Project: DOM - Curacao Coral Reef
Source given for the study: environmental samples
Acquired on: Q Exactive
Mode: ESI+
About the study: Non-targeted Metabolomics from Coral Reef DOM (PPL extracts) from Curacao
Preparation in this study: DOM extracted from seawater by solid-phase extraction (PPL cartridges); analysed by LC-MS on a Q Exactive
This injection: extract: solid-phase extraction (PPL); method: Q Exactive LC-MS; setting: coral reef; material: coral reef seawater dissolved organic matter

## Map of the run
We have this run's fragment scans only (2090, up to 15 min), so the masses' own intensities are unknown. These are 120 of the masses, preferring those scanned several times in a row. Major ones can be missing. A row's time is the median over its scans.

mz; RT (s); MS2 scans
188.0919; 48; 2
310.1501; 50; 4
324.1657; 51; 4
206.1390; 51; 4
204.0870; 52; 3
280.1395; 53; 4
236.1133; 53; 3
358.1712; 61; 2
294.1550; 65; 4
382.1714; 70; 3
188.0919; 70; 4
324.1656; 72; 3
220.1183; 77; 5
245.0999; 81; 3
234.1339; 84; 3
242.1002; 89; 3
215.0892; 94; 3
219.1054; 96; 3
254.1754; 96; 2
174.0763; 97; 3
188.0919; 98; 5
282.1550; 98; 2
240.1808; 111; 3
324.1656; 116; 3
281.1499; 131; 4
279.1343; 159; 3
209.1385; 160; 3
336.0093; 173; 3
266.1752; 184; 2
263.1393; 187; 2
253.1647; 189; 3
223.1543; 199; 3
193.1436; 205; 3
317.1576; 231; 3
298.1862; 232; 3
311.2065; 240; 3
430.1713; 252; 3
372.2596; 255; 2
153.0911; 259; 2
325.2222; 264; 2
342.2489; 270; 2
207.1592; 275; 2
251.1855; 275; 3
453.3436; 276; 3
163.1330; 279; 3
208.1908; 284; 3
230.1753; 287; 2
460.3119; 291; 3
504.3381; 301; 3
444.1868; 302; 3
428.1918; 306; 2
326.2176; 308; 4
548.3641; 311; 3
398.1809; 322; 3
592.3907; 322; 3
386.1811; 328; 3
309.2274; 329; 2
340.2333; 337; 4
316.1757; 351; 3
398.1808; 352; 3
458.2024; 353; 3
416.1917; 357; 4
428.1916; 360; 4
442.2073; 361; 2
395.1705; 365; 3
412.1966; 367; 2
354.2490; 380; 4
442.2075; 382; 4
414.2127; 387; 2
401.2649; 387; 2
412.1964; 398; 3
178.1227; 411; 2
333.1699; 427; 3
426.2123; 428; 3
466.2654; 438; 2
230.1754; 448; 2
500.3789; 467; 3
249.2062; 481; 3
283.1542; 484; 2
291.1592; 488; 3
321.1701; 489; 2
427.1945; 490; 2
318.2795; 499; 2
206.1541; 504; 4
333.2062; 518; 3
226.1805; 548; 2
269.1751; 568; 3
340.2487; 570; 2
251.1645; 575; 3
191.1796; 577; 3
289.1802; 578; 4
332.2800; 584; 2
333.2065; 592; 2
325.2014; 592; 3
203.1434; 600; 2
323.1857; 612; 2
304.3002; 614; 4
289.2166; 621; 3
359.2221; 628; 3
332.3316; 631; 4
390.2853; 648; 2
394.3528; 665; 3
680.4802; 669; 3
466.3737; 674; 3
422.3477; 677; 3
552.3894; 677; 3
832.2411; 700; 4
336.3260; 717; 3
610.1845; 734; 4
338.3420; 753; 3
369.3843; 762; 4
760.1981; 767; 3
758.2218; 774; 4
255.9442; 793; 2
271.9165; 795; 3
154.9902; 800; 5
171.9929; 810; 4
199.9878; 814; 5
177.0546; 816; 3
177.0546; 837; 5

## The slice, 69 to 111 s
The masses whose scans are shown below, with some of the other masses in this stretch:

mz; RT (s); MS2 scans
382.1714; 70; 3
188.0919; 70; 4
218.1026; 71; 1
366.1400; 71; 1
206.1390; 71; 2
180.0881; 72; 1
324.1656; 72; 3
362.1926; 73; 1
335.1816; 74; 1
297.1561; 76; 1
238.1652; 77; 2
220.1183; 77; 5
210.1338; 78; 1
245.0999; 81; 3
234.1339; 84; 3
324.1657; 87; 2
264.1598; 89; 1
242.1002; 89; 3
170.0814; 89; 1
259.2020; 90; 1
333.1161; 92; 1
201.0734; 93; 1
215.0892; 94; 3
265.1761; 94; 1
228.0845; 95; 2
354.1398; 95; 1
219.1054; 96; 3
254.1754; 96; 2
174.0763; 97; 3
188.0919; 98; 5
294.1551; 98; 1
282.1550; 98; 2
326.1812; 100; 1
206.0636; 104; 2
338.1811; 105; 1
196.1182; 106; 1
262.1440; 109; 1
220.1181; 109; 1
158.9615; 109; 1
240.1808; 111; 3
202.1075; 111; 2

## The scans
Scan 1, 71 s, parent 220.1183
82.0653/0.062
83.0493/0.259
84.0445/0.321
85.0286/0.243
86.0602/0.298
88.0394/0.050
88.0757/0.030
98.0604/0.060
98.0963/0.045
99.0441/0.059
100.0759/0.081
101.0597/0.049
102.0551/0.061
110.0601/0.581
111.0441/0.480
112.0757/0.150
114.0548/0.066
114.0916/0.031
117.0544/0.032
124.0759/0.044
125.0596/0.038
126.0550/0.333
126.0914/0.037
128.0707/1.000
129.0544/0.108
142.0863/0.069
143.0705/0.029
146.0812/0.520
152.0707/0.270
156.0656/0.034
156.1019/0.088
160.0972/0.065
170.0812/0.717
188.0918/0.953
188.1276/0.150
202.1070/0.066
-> C9H18NO5+; most likely C9H17NO5 as [M+H]+. No structure assigned. Estimated probability 0.98. Class: Organooxygen compounds.
Peak formulas, by exact mass:
202.1070 C9H16NO4+ loss of H2O
188.0918 C8H14NO4+ loss of CH4O
170.0812 C8H12NO3+
160.0972 C7H14NO3+ loss of C2H4O2
156.1019 C8H14NO2+ loss of CH2O2 + H2O
152.0707 C8H10NO2+
146.0812 C6H12NO3+ loss of C3H6O2
142.0863 C7H12NO2+ loss of C2H6O3
129.0544 C6H9O3+ loss of C3H9NO2
128.0707 C6H10NO2+ loss of C3H8O3
126.0550 C6H8NO2+
124.0759 C7H10NO+
114.0548 C5H8NO2+
112.0757 C6H10NO+
111.0441 C6H7O2+
110.0601 C6H8NO+
102.0551 C4H8NO2+
101.0597 C5H9O2+
100.0759 C5H10NO+
99.0441 C5H7O2+
98.0963 C6H12N+
98.0604 C5H8NO+
88.0394 C3H6NO2+
86.0602 C4H8NO+
85.0286 C4H5O2+
84.0445 C4H6NO+
83.0493 C5H7O+
82.0653 C5H8N+

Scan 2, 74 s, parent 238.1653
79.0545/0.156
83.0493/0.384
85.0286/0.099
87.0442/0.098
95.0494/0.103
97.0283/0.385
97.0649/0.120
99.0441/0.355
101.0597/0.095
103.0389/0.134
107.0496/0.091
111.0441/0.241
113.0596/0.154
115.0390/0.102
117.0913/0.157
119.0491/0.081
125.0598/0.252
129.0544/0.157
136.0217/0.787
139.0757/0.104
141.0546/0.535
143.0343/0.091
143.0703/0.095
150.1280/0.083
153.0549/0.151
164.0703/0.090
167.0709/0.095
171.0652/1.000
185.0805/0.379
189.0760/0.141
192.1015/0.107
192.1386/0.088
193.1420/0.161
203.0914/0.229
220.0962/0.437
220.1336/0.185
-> Tentative composition C10H24NO5+. This ion alone may not settle the call.

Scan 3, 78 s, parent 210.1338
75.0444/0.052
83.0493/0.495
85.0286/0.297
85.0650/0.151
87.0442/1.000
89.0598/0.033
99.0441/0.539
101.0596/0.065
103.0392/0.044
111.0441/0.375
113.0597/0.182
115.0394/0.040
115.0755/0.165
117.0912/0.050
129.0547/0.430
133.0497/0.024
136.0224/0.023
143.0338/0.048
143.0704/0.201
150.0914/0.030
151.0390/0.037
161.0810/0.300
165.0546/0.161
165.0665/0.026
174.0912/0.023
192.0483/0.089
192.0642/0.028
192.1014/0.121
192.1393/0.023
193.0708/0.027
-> C8H20NO5+; most likely C8H16O5 as [M+NH4]+. No structure assigned. Estimated probability 0.95. Class: Organooxygen compounds.
Peak formulas, by exact mass:
161.0810 C7H13O4+
143.0704 C7H11O3+
129.0547 C6H9O3+
117.0912 C6H13O2+ loss of C2H7NO3
115.0755 C6H11O2+
115.0394 C5H7O3+
113.0597 C6H9O2+
111.0441 C6H7O2+
103.0392 C4H7O3+
101.0596 C5H9O2+
99.0441 C5H7O2+
87.0442 C4H7O2+
85.0650 C5H9O+
85.0286 C4H5O2+
83.0493 C5H7O+
75.0444 C3H7O2+

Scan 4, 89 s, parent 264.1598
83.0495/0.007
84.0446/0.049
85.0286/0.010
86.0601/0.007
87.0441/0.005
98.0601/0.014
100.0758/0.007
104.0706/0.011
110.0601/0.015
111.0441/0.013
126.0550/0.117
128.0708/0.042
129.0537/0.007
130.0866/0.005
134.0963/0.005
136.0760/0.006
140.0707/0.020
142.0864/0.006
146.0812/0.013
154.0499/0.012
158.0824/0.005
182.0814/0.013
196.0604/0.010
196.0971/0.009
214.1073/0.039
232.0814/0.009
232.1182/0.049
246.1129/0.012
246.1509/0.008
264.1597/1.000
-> Ion formula C15H22NO3+; adduct and structure open. Estimated probability 0.97.
Peak formulas, by exact mass:
264.1597 precursor
196.0971 C10H14NO3+ loss of C5H8
182.0814 C9H12NO3+ loss of C6H10
154.0499 C7H8NO3+
146.0812 C6H12NO3+
142.0864 C7H12NO2+
140.0707 C7H10NO2+
136.0760 C8H10NO+
134.0963 C9H12N+
130.0866 C6H12NO2+
129.0537 C6H9O3+
128.0708 C6H10NO2+
126.0550 C6H8NO2+
111.0441 C6H7O2+
110.0601 C6H8NO+
104.0706 C4H10NO2+
100.0758 C5H10NO+
98.0601 C5H8NO+
87.0441 C4H7O2+
86.0601 C4H8NO+
85.0286 C4H5O2+
84.0446 C4H6NO+
83.0495 C5H7O+

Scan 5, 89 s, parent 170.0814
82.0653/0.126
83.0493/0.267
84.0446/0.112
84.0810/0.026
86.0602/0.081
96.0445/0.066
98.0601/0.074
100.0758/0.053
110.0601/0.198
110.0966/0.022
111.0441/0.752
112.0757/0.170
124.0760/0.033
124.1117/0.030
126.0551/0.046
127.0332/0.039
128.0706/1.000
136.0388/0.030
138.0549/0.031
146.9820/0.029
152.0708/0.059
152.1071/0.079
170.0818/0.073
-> Ion formula C8H12NO3+; adduct and structure open. May be an in-source fragment. Estimated probability 1.00.
Peak formulas, by exact mass:
170.0818 precursor
152.0708 C8H10NO2+ loss of H2O
128.0706 C6H10NO2+ loss of C2H2O
126.0551 C6H8NO2+ loss of C2H4O
112.0757 C6H10NO+ loss of C2H2O2
111.0441 C6H7O2+ loss of C2H5NO
110.0601 C6H8NO+ loss of C2H4O2
100.0758 C5H10NO+ loss of C3H2O2
98.0601 C5H8NO+ loss of C3H4O2
96.0445 C5H6NO+ loss of C3H6O2
86.0602 C4H8NO+ loss of C4H4O2
84.0446 C4H6NO+ loss of C4H6O2
83.0493 C5H7O+ loss of C3H5NO2
82.0653 C5H8N+ loss of C3H4O3

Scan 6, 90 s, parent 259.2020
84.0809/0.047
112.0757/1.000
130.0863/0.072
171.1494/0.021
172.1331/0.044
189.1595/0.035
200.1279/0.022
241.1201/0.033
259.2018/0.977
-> Ion formula C13H27N2O3+; adduct and structure open. Estimated probability 0.98.
Peak formulas, by exact mass:
259.2018 precursor
172.1331 C9H18NO2+ loss of C4H9NO
130.0863 C6H12NO2+
112.0757 C6H10NO+
84.0809 C5H10N+

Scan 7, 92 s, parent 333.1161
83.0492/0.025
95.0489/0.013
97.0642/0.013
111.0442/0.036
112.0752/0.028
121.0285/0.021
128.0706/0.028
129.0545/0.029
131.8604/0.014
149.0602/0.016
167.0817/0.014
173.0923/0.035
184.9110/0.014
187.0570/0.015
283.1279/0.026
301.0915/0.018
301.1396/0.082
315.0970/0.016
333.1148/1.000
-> Tentative composition C12H22NaO9+.

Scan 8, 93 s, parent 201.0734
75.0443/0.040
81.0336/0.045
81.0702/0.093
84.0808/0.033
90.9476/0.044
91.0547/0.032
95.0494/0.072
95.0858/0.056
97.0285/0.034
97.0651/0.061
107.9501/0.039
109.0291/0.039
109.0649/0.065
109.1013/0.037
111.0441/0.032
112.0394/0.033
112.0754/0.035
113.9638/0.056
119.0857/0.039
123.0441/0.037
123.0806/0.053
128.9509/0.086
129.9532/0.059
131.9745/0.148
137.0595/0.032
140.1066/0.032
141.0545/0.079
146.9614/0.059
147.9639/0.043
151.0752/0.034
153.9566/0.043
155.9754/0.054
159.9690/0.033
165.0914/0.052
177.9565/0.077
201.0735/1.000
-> By mass alone: 91.0547 C7H7+, 75.0443 C3H7O2+. Often a marker: 91.0547 (benzyl or tropylium); isomers are possible.

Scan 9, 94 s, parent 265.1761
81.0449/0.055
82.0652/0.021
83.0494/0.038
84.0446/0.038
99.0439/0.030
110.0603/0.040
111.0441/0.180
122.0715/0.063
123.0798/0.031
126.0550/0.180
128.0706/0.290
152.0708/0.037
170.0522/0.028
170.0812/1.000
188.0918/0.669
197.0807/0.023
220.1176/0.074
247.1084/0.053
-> C11H25N2O5+; most likely C11H21NO5 as [M+NH4]+. No structure assigned. Estimated probability 0.83.
Peak formulas, by exact mass:
220.1176 C9H18NO5+ loss of C2H7N
188.0918 C8H14NO4+
170.0812 C8H12NO3+
128.0706 C6H10NO2+
126.0550 C6H8NO2+
111.0441 C6H7O2+
81.0449 C4H5N2+

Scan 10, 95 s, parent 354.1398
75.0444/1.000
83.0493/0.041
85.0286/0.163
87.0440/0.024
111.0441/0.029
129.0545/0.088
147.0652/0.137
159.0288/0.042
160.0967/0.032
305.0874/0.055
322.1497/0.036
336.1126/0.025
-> Ion formula C13H24NO10+; adduct and structure open. Estimated probability 0.91.
Peak formulas, by exact mass:
305.0874 C12H17O9+
159.0288 C6H7O5+
147.0652 C6H11O4+
129.0545 C6H9O3+
85.0286 C4H5O2+
83.0493 C5H7O+
75.0444 C3H7O2+

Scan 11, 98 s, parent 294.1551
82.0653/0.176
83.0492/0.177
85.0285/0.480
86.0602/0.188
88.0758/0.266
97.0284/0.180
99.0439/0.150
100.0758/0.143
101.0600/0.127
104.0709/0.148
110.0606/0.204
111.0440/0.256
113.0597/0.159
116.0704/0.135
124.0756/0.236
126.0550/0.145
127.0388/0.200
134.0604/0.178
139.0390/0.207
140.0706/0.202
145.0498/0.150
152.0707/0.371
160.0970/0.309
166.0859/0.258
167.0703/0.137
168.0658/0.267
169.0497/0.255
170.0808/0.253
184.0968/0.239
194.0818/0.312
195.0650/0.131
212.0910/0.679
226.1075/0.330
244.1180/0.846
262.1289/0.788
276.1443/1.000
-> C12H24NO7+; most likely C12H23NO7 as [M+H]+. No structure assigned. Estimated probability 0.94.
Peak formulas, by exact mass:
276.1443 C12H22NO6+ loss of H2O
262.1289 C11H20NO6+ loss of CH4O
244.1180 C11H18NO5+
226.1075 C11H16NO4+
212.0910 C10H14NO4+
195.0650 C10H11O4+
194.0818 C10H12NO3+
184.0968 C9H14NO3+
167.0703 C9H11O3+
166.0859 C9H12NO2+
160.0970 C7H14NO3+
152.0707 C8H10NO2+
145.0498 C6H9O4+
140.0706 C7H10NO2+
139.0390 C7H7O3+
134.0604 C8H8NO+
127.0388 C6H7O3+
126.0550 C6H8NO2+
124.0756 C7H10NO+
116.0704 C5H10NO2+
113.0597 C6H9O2+
111.0440 C6H7O2+
110.0606 C6H8NO+
104.0709 C4H10NO2+
101.0600 C5H9O2+
100.0758 C5H10NO+
99.0439 C5H7O2+
97.0284 C5H5O2+
88.0758 C4H10NO+
86.0602 C4H8NO+
85.0285 C4H5O2+
83.0492 C5H7O+
82.0653 C5H8N+

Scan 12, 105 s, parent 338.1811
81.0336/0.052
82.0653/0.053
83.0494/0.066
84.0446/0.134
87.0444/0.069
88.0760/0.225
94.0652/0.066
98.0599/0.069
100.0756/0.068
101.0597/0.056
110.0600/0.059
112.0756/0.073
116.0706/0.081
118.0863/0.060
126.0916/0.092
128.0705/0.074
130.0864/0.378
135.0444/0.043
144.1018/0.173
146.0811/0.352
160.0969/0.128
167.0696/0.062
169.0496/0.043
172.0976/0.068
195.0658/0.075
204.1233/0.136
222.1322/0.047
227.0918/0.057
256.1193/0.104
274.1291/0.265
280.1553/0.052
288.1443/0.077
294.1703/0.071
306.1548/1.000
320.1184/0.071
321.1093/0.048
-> Tentative composition C14H28NO8+. Estimated probability 0.86.
Peak formulas, by exact mass:
306.1548 C13H24NO7+ loss of CH4O
288.1443 C13H22NO6+
274.1291 C12H20NO6+
227.0918 C11H15O5+
204.1233 C9H18NO4+
172.0976 C8H14NO3+
169.0496 C8H9O4+
167.0696 C9H11O3+
160.0969 C7H14NO3+
146.0811 C6H12NO3+
144.1018 C7H14NO2+
135.0444 C8H7O2+
130.0864 C6H12NO2+
128.0705 C6H10NO2+
126.0916 C7H12NO+
118.0863 C5H12NO2+
116.0706 C5H10NO2+
112.0756 C6H10NO+
110.0600 C6H8NO+
101.0597 C5H9O2+
100.0756 C5H10NO+
98.0599 C5H8NO+
94.0652 C6H8N+
88.0760 C4H10NO+
87.0444 C4H7O2+
84.0446 C4H6NO+
83.0494 C5H7O+
82.0653 C5H8N+
81.0336 C5H5O+

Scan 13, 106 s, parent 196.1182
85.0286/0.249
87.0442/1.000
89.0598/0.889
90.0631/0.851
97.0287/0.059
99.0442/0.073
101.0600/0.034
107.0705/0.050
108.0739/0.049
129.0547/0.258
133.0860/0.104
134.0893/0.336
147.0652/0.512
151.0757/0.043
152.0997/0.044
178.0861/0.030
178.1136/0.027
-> C7H18NO5+; most likely C7H14O5 as [M+NH4]+. No structure assigned. Estimated probability 0.97.
Peak formulas, by exact mass:
147.0652 C6H11O4+
133.0860 C6H13O3+ loss of CH5NO2
129.0547 C6H9O3+
107.0705 C4H11O3+ loss of C3H7NO2
99.0442 C5H7O2+
97.0287 C5H5O2+
89.0598 C4H9O2+
87.0442 C4H7O2+
85.0286 C4H5O2+

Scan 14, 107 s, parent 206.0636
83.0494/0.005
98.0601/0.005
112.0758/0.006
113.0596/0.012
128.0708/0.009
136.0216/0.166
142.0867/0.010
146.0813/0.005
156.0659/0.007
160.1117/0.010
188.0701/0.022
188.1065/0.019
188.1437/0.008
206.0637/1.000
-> Candidate ion formulas, none certain: C11H12NOS+ 0.53. If right, neutral C11H11NOS, [M+H]+.

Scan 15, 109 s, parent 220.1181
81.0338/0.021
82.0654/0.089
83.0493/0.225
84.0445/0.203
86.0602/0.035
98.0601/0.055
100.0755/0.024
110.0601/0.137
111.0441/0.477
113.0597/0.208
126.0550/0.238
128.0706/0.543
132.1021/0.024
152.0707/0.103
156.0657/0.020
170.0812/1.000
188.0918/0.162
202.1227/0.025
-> Ion formula C9H18NO5+; adduct and structure open. Estimated probability 1.00. Class: Organooxygen compounds.
Peak formulas, by exact mass:
188.0918 C8H14NO4+ loss of CH4O
170.0812 C8H12NO3+
152.0707 C8H10NO2+
128.0706 C6H10NO2+ loss of C3H8O3
126.0550 C6H8NO2+
113.0597 C6H9O2+
111.0441 C6H7O2+
110.0601 C6H8NO+
98.0601 C5H8NO+
84.0445 C4H6NO+
83.0493 C5H7O+
82.0654 C5H8N+

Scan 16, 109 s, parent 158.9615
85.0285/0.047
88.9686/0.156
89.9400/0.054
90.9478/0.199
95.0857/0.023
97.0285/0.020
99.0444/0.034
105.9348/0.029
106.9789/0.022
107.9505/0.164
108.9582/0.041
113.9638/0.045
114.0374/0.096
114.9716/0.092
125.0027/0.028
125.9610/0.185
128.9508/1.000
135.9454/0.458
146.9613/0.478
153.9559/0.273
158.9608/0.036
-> Reads as salt cluster ion. Estimated probability 0.80.

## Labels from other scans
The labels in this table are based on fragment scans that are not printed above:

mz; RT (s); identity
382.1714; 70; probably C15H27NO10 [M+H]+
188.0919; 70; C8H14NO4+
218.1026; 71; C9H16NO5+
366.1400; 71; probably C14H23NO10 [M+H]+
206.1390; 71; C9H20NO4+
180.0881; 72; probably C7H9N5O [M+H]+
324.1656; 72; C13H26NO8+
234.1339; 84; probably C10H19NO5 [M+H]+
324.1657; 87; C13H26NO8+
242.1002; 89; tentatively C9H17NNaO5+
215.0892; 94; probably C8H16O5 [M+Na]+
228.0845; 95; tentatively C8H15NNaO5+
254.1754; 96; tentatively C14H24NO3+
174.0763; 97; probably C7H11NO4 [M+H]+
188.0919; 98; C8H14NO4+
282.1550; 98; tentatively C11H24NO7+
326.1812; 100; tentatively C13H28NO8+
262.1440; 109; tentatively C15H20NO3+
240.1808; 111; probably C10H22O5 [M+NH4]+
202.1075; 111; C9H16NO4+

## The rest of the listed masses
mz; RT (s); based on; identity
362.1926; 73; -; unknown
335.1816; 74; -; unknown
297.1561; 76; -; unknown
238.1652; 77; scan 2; tentatively C10H24NO5+
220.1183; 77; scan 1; probably C9H17NO5 [M+H]+
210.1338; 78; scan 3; probably C8H16O5 [M+NH4]+
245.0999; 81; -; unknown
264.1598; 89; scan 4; C15H22NO3+
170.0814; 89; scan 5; C8H12NO3+
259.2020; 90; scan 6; C13H27N2O3+
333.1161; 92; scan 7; tentatively C12H22NaO9+
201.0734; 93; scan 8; unknown
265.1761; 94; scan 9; probably C11H21NO5 [M+NH4]+
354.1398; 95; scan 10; C13H24NO10+
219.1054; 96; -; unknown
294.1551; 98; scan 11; probably C12H23NO7 [M+H]+
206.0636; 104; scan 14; unknown
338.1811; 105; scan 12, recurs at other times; tentatively C14H28NO8+ (perhaps background, or a peak's tail)
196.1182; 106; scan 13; probably C7H14O5 [M+NH4]+
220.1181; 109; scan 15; C9H18NO5+
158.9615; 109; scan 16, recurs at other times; probably a salt cluster ion (perhaps background, or a peak's tail)